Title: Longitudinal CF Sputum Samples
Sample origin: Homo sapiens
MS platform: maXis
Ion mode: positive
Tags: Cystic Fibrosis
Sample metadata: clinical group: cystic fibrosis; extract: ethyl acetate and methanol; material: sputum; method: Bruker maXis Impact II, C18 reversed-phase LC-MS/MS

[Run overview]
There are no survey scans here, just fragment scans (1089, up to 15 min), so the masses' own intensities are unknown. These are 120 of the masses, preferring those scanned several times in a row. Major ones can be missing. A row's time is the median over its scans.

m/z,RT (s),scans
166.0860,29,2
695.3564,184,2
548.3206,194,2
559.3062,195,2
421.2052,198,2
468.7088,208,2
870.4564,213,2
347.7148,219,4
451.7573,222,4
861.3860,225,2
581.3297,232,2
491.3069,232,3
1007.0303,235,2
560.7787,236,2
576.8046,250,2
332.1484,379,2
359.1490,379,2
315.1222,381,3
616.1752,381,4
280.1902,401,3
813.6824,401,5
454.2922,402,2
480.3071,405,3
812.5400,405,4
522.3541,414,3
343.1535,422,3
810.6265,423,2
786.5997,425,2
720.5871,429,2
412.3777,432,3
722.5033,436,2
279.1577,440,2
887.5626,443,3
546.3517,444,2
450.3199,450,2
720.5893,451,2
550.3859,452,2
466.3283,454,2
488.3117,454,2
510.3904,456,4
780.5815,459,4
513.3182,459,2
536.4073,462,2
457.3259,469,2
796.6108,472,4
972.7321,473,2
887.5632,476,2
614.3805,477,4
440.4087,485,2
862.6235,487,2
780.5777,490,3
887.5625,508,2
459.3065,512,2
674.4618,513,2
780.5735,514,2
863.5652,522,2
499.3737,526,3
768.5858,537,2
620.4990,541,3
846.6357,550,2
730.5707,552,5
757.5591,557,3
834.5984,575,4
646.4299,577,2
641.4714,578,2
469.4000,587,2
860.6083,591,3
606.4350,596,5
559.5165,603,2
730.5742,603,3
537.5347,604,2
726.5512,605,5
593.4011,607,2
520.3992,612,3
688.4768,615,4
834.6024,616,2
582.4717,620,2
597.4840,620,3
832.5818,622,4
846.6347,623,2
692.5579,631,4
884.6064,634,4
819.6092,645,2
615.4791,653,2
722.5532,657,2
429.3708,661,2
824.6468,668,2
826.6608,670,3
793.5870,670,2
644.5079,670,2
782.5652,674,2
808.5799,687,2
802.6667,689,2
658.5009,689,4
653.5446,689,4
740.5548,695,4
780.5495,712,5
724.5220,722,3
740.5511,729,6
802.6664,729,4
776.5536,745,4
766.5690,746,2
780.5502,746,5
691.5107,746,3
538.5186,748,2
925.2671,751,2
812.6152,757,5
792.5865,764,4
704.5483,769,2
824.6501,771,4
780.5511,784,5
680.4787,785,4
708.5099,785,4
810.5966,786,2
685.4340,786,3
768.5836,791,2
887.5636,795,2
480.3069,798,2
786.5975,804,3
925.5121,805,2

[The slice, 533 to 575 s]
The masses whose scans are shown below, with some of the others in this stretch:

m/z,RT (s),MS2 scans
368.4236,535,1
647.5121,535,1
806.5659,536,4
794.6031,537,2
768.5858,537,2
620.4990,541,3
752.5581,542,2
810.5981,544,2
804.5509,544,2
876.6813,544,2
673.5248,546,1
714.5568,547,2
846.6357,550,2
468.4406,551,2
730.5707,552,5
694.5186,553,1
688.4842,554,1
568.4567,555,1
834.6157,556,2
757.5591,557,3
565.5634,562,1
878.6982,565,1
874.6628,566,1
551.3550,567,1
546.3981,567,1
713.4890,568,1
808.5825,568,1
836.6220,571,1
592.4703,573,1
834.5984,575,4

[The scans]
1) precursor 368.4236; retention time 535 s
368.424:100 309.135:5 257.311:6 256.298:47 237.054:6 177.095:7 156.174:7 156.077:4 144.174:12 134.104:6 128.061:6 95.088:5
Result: Tentatively methyltrioctylammonium, CCCCCCCC[N+](C)(CCCCCCCC)CCCCCCCC (C25H54N, [M]+). Confidence 0.53. Class: Organonitrogen compounds.
Possible structures for C25H54N [M]+ (probability):
- 0.53 methyltrioctylammonium, CCCCCCCC[N+](C)(CCCCCCCC)CCCCCCCC
- 0.47 not listed
Peak assignments:
- 144.174 = C9H22N+
- 156.174 = C10H22N+
- 256.298 = C17H38N+
- 368.424 = precursor

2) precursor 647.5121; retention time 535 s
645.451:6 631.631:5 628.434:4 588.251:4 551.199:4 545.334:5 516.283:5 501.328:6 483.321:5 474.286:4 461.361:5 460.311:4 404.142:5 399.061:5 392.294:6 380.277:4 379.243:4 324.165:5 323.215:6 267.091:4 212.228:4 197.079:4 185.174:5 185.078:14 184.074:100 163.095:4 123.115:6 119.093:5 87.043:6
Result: Lipid: SM 30:1;O2 (C35H71N2O6P, [M+H]+).
Peak assignments:
- 87.043 = C4H7O2+

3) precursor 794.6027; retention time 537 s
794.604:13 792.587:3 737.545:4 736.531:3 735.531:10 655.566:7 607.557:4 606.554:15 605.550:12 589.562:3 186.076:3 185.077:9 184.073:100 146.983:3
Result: Ion formula probably C46H85NO7P+. Another ion of the same compound would help confirm this. Confidence 0.53.
Peak assignments:
- 605.550 = C39H73O4+
- 606.554 = C35H77NO4P+
- 655.566 = C43H75O4+
- 735.531 = C43H76O7P+ loss of C3H9N
- 794.604 = precursor

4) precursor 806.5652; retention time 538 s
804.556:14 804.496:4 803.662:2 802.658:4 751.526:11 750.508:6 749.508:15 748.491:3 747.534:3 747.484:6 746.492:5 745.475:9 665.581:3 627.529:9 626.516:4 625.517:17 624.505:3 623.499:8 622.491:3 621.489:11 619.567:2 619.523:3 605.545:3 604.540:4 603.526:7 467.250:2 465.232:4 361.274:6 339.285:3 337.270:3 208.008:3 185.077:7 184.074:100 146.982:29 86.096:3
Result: A weak lead: PC 38:6, C46H80NO8P, [M+H]+. Confidence 0.60.
Peak assignments:
- 361.274 = C23H37O3+
- 749.508 = C43H74O8P+ loss of C3H7N
- 750.508 = C42H73NO8P+ loss of C4H8
- 751.526 = C43H76O8P+ loss of C3H5N

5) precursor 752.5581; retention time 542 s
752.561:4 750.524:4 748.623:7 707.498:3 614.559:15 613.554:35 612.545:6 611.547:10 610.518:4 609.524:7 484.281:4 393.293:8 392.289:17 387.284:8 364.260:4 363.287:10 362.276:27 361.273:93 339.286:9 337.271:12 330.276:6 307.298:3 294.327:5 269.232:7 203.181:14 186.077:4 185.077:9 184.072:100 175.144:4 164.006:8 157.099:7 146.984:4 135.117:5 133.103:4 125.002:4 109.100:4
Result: Ion formula probably C41H80NNaO7P+. Another ion of the same compound would help confirm this. Confidence 0.79.
Peak assignments:
- 109.100 = C8H13+
- 135.117 = C10H15+
- 330.276 = C20H37NNaO+
- 337.271 = C19H38NaO3+
- 339.286 = C19H40NaO3+
- 361.273 = C23H37O3+
- 387.284 = C23H40NaO3+
- 611.547 = C36H77NaO3P+
- 752.561 = precursor

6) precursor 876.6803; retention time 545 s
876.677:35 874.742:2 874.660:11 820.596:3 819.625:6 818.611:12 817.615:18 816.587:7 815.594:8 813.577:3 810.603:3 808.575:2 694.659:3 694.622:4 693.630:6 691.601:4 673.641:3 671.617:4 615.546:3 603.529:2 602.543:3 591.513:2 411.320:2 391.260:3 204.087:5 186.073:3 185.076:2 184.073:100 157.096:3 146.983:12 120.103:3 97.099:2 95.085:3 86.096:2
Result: Probably PC O-44:6, C52H94NO7P, as [M+H]+. Confidence 0.73.
Peak assignments:
- 146.983 = C4H4O4P+
- 819.625 = C49H88O7P+ loss of C3H7N
- 876.677 = precursor

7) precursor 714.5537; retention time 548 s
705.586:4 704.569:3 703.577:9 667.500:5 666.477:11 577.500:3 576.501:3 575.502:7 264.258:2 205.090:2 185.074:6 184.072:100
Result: A weak lead: SM 34:4;O2, C39H73N2O6P, [M+NH4]+. Confidence 0.68.

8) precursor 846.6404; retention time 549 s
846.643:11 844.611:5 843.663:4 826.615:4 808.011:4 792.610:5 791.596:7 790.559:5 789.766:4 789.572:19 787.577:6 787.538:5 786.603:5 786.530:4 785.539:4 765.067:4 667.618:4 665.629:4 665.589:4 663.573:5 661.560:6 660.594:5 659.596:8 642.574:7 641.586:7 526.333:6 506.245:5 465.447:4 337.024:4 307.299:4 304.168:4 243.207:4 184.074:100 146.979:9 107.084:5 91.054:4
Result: A weak lead: PC O-42:7, C50H88NO7P, [M+H]+. A better scan would help confirm this. Confidence 0.68.
Peak assignments:
- 91.054 = C7H7+
- 304.168 = C21H22NO+
- 307.299 = C21H39O+
- 641.586 = C43H77O3+
- 659.596 = C43H79O4+
- 667.618 = C49H79+
- 846.643 = precursor

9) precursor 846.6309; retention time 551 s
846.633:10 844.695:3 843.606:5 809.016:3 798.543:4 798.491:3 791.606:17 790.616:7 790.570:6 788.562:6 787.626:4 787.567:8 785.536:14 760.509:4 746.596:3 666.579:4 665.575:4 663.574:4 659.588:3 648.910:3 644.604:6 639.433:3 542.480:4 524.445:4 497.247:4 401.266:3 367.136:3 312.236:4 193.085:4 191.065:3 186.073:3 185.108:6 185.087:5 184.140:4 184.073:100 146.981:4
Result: A weak lead: PC O-42:7, C50H88NO7P, [M+H]+. A better scan would help confirm this. Confidence 0.69.
Peak assignments:
- 524.445 = C35H58NO2+
- 790.570 = C46H81NO7P+ loss of C4H8
- 846.633 = precursor

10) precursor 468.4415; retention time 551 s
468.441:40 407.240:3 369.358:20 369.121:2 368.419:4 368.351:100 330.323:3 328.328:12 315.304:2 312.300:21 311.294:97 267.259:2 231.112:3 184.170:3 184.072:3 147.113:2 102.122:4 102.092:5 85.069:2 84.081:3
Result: [M+H]+ of C29H57NO3; a weak lead is CCCCCCCCCCCCCCCCCC(=O)OCCN1C(C)(C)CC(O)CC1(C)C or something close to it. Confidence 0.68. Class: Fatty Acyls. A better scan would help confirm this.
Peak assignments:
- 102.092 = C5H12NO+
- 311.294 = C20H39O2+
- 368.351 = C23H46NO2+
- 468.441 = precursor

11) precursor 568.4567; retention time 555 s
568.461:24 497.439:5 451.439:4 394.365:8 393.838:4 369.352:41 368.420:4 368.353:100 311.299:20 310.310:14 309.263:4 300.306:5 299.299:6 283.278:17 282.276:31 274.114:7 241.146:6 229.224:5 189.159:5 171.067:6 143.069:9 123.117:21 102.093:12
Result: Ion formula probably C33H62NO6+. A better scan would help confirm this.

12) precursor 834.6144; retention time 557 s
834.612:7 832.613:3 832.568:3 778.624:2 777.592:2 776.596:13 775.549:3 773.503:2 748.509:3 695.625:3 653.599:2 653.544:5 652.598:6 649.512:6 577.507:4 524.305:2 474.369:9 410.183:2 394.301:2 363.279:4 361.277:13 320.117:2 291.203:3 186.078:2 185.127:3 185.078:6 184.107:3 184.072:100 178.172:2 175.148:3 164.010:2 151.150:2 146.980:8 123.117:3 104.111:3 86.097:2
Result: Ion formula probably C47H90KNO6P+. Another ion of the same compound would help confirm this. Confidence 0.78.
Peak assignments:
- 361.277 = C26H35N+•
- 834.612 = precursor

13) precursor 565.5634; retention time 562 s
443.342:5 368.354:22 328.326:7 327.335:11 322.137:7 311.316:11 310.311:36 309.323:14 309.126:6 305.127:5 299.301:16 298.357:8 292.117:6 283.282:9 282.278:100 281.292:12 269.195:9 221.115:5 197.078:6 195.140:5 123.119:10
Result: [M+H]+ of C36H72N2O2; a weak lead is N-[2-(hexadecanoylamino)ethyl]octadecanamide, CCCCCCCCCCCCCCCCCC(=O)NCCNC(=O)CCCCCCCCCCCCCCC or something close to it. A better scan would help confirm this. Confidence 0.68.
Peak assignments:
- 282.278 = C18H36NO+
- 310.311 = C20H40NO+
- 327.335 = C20H43N2O+

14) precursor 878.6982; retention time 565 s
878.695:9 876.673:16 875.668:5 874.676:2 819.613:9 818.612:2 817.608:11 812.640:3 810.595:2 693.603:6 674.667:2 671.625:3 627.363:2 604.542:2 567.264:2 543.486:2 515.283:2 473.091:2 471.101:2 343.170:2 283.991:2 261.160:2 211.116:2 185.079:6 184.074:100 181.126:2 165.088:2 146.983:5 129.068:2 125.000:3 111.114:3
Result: Ion formula probably C47H97N3O9P+. Another ion of the same compound would help confirm this.

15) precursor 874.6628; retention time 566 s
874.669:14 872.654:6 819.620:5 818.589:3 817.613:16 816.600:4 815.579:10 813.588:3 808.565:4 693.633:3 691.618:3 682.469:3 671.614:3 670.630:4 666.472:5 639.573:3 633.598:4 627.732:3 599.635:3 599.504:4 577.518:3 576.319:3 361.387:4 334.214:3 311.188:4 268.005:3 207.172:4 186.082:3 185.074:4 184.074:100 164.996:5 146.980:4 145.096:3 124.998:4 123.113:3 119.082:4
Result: Probably PC O-44:7, C52H92NO7P, as [M+H]+. A better scan would help confirm this. Confidence 0.77.
Peak assignments:
- 819.620 = C49H88O7P+ loss of C3H5N
- 874.669 = precursor

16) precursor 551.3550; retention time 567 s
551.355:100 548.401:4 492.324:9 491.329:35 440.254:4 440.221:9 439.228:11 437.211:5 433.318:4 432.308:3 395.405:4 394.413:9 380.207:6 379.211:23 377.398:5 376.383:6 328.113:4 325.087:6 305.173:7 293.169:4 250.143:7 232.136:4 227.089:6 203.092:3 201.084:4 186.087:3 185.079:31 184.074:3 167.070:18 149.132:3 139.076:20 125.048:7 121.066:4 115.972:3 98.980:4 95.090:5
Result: Ion formula probably C29H52NaO8+. A better scan would help confirm this.

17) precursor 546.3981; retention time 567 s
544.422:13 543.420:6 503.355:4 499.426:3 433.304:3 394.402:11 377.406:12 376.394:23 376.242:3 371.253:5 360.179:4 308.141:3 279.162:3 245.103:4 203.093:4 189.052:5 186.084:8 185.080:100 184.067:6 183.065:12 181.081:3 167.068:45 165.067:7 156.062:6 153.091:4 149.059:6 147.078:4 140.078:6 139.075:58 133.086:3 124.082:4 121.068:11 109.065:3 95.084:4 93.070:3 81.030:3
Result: Ion formula probably C29H56NO8+. Another ion of the same compound would help confirm this. Confidence 0.66.
Peak assignments:
- 139.075 = C8H11O2+
- 149.059 = C9H9O2+
- 183.065 = C9H11O4+
- 185.080 = C9H13O4+
- 376.394 = C26H50N+
- 394.402 = C26H52NO+

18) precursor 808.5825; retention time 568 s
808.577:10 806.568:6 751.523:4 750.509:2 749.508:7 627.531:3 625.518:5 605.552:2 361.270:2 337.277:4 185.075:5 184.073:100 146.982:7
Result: The ion is C44H84NNaO8P+. Confidence 0.93. Class: Glycerophospholipids. Another ion of the same compound would help confirm this.
Peak assignments:
- 146.982 = C2H5NaO4P+
- 625.518 = C41H69O4+
- 749.508 = C41H75NaO8P+ loss of C3H9N
- 751.523 = C41H77NaO8P+ loss of C3H7N
- 808.577 = precursor

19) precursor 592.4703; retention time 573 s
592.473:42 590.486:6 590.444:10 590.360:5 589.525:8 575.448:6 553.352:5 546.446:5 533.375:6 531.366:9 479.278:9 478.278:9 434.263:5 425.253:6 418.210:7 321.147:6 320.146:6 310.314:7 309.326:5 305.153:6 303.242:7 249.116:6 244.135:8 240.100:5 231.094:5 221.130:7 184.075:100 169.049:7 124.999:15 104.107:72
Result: The ion is C32H67NO6P+.

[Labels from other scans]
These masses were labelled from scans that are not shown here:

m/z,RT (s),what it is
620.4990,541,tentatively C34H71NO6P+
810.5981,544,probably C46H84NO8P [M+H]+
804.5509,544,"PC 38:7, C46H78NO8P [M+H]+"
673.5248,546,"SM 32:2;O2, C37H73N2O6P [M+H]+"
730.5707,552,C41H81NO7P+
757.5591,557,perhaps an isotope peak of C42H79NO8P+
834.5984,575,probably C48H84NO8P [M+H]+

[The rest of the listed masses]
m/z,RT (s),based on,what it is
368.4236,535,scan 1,"tentatively methyltrioctylammonium, C25H54N [M]+, usually a lab contaminant"
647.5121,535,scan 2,"SM 30:1;O2, C35H71N2O6P [M+H]+"
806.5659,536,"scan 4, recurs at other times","tentatively PC 38:6, C46H80NO8P [M+H]+ (perhaps background, or a peak's tail)"
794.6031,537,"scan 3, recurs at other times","tentatively C46H85NO7P+ (perhaps background, or a peak's tail)"
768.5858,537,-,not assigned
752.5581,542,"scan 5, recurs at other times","tentatively C41H80NNaO7P+ (perhaps background, or a peak's tail)"
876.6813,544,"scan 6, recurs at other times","likely PC O-44:6, C52H94NO7P [M+H]+ (perhaps background, or a peak's tail)"
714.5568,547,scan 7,"tentatively SM 34:4;O2, C39H73N2O6P [M+NH4]+"
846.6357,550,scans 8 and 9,"tentatively PC O-42:7, C50H88NO7P [M+H]+"
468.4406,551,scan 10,"tentatively CCCCCCCCCCCCCCCCCC(=O)OCCN1C(C)(C)CC(O)CC1(C)C or an isomer, C29H57NO3 [M+H]+, usually a lab contaminant"
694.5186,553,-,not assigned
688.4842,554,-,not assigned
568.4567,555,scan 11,tentatively C33H62NO6+
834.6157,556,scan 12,tentatively C47H90KNO6P+
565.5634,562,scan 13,"tentatively N-[2-(hexadecanoylamino)ethyl]octadecanamide or an isomer, C36H72N2O2 [M+H]+, usually a lab contaminant"
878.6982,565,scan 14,tentatively C47H97N3O9P+
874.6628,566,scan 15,"likely PC O-44:7, C52H92NO7P [M+H]+"
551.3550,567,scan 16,tentatively C29H52NaO8+
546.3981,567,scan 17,tentatively C29H56NO8+
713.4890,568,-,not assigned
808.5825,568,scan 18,probably C44H84NNaO8P+
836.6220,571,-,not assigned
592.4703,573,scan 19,probably C32H67NO6P+